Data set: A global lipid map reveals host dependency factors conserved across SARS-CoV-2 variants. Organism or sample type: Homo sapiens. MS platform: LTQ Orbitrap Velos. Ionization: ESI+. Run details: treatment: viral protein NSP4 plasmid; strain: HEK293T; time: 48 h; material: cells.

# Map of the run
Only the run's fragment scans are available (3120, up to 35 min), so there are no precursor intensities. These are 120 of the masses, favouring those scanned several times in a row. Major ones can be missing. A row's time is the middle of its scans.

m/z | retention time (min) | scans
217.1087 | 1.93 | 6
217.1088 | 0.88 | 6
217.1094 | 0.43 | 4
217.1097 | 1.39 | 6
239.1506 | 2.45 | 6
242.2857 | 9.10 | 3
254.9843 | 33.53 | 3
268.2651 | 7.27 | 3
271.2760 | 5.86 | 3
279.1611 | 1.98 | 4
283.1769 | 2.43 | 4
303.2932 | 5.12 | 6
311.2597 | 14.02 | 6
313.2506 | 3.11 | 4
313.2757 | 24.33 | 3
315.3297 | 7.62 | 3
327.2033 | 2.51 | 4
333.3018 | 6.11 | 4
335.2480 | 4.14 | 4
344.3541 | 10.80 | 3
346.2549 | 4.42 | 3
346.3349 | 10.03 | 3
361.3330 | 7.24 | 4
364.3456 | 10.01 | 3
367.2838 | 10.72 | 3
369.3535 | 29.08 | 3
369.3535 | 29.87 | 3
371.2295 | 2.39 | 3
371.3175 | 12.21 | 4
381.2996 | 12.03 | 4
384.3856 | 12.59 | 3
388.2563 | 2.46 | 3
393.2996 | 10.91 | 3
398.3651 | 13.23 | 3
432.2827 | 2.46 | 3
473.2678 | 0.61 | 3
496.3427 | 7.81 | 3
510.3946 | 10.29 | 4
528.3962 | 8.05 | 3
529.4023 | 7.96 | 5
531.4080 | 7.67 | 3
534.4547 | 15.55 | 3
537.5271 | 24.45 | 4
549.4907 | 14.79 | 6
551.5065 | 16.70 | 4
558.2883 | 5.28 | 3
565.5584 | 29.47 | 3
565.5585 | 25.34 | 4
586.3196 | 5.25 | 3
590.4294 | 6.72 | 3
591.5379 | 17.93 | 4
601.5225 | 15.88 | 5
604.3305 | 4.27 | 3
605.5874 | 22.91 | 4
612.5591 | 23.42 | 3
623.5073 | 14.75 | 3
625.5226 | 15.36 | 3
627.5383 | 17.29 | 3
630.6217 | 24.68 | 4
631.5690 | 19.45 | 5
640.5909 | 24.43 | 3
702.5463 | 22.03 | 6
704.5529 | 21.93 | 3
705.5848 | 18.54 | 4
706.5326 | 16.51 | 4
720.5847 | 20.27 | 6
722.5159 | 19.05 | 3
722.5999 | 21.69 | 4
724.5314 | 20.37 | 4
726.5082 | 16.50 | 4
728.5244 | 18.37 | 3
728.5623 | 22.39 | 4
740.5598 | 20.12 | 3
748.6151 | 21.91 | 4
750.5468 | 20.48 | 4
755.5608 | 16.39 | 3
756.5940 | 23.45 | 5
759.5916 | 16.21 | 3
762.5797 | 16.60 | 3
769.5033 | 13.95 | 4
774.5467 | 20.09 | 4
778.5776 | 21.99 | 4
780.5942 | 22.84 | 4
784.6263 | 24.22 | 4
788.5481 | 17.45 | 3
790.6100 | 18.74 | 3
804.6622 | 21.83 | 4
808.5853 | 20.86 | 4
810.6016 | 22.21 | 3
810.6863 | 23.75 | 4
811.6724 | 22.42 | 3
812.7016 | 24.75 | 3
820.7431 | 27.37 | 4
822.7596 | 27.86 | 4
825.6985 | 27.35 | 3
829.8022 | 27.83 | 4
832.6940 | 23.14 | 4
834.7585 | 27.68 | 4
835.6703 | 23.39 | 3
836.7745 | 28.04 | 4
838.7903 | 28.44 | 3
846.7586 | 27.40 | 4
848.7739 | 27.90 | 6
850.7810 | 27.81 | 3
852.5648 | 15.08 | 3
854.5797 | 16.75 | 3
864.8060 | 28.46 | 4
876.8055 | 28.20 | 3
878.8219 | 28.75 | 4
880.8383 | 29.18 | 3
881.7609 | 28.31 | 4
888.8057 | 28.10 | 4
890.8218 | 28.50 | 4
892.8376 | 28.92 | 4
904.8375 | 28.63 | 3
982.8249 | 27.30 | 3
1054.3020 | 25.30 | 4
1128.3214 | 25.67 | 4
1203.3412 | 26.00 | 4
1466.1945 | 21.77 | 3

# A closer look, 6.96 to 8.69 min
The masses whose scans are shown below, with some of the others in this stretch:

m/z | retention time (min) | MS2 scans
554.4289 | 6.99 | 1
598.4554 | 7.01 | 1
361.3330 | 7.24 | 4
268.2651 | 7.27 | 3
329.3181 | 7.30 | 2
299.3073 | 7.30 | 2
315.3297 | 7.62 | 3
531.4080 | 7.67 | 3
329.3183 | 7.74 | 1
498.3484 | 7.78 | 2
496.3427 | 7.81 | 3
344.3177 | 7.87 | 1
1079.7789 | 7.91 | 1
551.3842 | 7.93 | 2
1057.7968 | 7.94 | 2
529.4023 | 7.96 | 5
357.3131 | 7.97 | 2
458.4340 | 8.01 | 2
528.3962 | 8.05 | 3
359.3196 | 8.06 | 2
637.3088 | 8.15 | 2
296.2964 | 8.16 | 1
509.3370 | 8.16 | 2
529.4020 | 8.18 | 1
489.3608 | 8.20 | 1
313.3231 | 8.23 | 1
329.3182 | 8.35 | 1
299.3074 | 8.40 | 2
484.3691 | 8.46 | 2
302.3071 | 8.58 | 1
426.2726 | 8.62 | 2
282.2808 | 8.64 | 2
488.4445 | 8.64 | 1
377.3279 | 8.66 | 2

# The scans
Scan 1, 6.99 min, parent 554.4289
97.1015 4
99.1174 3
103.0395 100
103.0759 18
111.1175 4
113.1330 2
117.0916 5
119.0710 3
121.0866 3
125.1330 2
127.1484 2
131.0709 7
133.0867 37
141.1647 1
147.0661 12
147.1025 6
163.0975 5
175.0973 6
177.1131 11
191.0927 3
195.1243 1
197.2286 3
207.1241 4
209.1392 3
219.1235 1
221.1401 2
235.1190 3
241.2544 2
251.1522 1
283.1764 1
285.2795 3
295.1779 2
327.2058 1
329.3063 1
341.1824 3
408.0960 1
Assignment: Likely formula C28H56O9 ([M+NH4]+, ion C28H60NO9+).
Annotated peaks: 97.1015: C7H13+; 103.0395: C4H7O3+; 103.0759: C5H11O2+; 111.1175: C8H15+; 117.0916: C6H13O2+; 131.0709: C6H11O3+; 133.0867: C6H13O3+; 147.0661: C6H11O4+; 147.1025: C7H15O3+; 163.0975: C7H15O4+; 175.0973: C8H15O4+; 177.1131: C8H17O4+; 207.1241: C9H19O5+

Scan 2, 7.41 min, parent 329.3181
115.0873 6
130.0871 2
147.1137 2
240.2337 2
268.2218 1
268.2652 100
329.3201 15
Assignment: Ion formula C19H41N2O2+; adduct and structure open.
Annotated peaks: 115.0873: C5H11N2O+; 268.2652: C17H34NO+ loss of C2H7NO; 329.3201: precursor
Possible structures for C19H40N2O2 [M+H]+ (probability): N,N-dimethyl-3-(tetradecanoylamino)propan-1-amine oxide, CCCCCCCCCCCCCC(=O)NCCC[N+](C)(C)[O-]: 0.22; other: 0.78

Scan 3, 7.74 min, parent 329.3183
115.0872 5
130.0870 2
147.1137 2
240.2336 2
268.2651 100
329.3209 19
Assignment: Ion formula C19H41N2O2+; adduct and structure open.
Annotated peaks: 115.0872: C5H11N2O+; 268.2651: C17H34NO+ loss of C2H7NO; 329.3209: precursor
Possible structures for C19H40N2O2 [M+H]+ (probability): N,N-dimethyl-3-(tetradecanoylamino)propan-1-amine oxide, CCCCCCCCCCCCCC(=O)NCCC[N+](C)(C)[O-]: 0.37; other: 0.63

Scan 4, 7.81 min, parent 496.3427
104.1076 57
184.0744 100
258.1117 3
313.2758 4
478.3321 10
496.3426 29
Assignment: [M+H]+ of LPC 16:0, C24H50NO7P (rule-based lipid annotation).
Annotated peaks: 104.1076: C5H14NO+; 184.0744: C5H15NO4P+; 478.3321: C24H49NO6P+ loss of H2O; 496.3426: precursor

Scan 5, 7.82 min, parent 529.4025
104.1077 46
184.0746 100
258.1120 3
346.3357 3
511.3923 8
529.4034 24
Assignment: Level 4: C32H53N2O4+.
Annotated peaks: 104.1077: C5H14NO+; 511.3923: C32H51N2O3+ loss of H2O; 529.4034: precursor

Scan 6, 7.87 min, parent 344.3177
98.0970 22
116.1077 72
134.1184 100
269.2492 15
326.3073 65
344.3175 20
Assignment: Likely formula C20H41NO3 ([M+H]+, ion C20H42NO3+). Class: Fatty Acyls.
Annotated peaks: 98.0970: C6H12N+; 116.1077: C6H14NO+; 134.1184: C6H16NO2+; 269.2492: C17H33O2+ loss of C3H9NO; 326.3073: C20H40NO2+ loss of H2O; 344.3175: precursor
Possible structures for C20H41NO3 [M+H]+ (probability): N,N-bis(2-hydroxypropyl)tetradecanamide, CCCCCCCCCCCCCC(=O)N(CC(C)O)CC(C)O: 0.48; other: 0.52

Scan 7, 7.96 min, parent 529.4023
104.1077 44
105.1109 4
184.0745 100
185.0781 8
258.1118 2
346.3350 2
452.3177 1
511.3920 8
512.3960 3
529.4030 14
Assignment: The ion is best explained as C32H53N2O4+.
Annotated peaks: 104.1077: C5H14NO+; 511.3920: C32H51N2O3+ loss of H2O; 529.4030: precursor

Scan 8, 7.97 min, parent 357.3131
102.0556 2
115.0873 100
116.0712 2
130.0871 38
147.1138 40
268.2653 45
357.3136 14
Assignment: Ion formula C20H41N2O3+; adduct and structure open. Class: Carboxylic acids and derivatives.
Annotated peaks: 115.0873: C5H11N2O+; 130.0871: C6H12NO2+; 147.1138: C6H15N2O2+; 268.2653: C17H34NO+ loss of C3H7NO2; 357.3136: precursor

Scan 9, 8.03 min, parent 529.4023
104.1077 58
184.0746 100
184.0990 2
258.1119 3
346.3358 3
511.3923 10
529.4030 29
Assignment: Level 4: C32H53N2O4+.
Annotated peaks: 104.1077: C5H14NO+; 511.3923: C32H51N2O3+ loss of H2O; 529.4030: precursor

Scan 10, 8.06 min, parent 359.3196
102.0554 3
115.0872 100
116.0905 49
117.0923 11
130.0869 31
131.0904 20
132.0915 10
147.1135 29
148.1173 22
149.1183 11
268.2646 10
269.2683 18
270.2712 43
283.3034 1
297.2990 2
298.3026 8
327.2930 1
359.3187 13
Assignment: Small ions: 147.1135 C6H15N2O2+, 130.0869 C6H12NO2+, 115.0872 C5H11N2O+. No confident formula. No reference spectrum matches.

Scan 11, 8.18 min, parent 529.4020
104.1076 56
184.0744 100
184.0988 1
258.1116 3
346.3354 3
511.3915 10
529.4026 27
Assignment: Precursor ion composition C32H53N2O4+; no structure assigned.
Annotated peaks: 104.1076: C5H14NO+; 511.3915: C32H51N2O3+ loss of H2O; 529.4026: precursor

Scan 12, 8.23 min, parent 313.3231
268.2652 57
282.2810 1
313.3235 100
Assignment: Likely formula C19H40N2O ([M+H]+, ion C19H41N2O+). A better scan would help confirm this.
Annotated peaks: 268.2652: C17H34NO+ loss of C2H7N; 313.3235: precursor
Possible structures for C19H40N2O [M+H]+ (probability): N-[3-(dimethylamino)propyl]tetradecanamide, CCCCCCCCCCCCCC(=O)NCCCN(C)C: 0.39; N-[3-(dimethylamino)propyl]-2-hexyloctanamide, CCCCCCC(CCCCCC)C(=O)NCCCN(C)C: 0.05; N-[2-(dimethylamino)ethyl]-N-methyltetradecanamide, CCCCCCCCCCCCCC(=O)N(C)CCN(C)C: 0.04; N-[2-(dimethylamino)ethyl]pentadecanamide, CCCCCCCCCCCCCCC(=O)NCCN(C)C: 0.04; other: 0.48

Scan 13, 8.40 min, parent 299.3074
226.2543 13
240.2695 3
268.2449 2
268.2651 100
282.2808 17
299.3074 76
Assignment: Likely formula C18H38N2O ([M+H]+, ion C18H39N2O+).
Annotated peaks: 226.2543: C15H32N+ loss of C3H7NO; 268.2651: C17H34NO+ loss of CH5N; 282.2808: C18H36NO+ loss of NH3; 299.3074: precursor

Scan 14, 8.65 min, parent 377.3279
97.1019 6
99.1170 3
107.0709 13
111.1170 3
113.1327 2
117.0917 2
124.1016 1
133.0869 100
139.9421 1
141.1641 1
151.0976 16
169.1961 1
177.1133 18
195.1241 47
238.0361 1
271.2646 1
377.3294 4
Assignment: Likely formula C21H44O5 ([M+H]+, ion C21H45O5+). Class: Organooxygen compounds.
Annotated peaks: 97.1019: C7H13+; 107.0709: C4H11O3+; 151.0976: C6H15O4+; 195.1241: C8H19O5+ loss of C13H26; 377.3294: precursor

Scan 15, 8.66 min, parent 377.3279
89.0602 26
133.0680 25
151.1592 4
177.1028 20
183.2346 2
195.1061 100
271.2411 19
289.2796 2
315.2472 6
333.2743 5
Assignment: Ion formula C21H45O5+; adduct and structure open. A better scan would help confirm this. Much of the strong signal is not assigned to this ion.

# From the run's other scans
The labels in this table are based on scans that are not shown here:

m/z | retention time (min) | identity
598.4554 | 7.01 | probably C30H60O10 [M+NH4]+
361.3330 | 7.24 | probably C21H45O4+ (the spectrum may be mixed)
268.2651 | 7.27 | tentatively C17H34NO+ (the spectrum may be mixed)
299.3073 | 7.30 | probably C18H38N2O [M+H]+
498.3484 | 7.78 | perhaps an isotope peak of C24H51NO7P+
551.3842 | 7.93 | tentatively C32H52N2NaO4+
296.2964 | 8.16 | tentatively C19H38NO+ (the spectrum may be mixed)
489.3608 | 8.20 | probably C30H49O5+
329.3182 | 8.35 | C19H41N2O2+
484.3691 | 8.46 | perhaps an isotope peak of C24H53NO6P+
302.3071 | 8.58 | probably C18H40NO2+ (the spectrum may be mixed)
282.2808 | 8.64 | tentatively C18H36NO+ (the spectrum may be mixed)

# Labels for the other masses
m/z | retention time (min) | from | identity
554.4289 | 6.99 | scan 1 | probably C28H56O9 [M+NH4]+
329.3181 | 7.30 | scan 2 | C19H41N2O2+
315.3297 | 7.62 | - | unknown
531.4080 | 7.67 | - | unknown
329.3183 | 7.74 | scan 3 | C19H41N2O2+
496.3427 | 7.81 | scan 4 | LPC 16:0, C24H50NO7P [M+H]+
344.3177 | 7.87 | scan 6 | probably C20H41NO3 [M+H]+
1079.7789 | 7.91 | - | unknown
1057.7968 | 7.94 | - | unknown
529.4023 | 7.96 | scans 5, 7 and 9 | C32H53N2O4+
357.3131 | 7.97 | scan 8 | C20H41N2O3+
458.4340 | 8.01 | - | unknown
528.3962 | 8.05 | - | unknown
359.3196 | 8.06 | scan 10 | unknown
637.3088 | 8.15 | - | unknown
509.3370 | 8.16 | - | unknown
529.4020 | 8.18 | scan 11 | C32H53N2O4+
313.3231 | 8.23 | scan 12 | probably C19H40N2O [M+H]+
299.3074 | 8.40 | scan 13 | probably C18H38N2O [M+H]+
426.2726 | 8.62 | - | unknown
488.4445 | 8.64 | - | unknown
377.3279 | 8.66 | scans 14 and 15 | probably C21H44O5 [M+H]+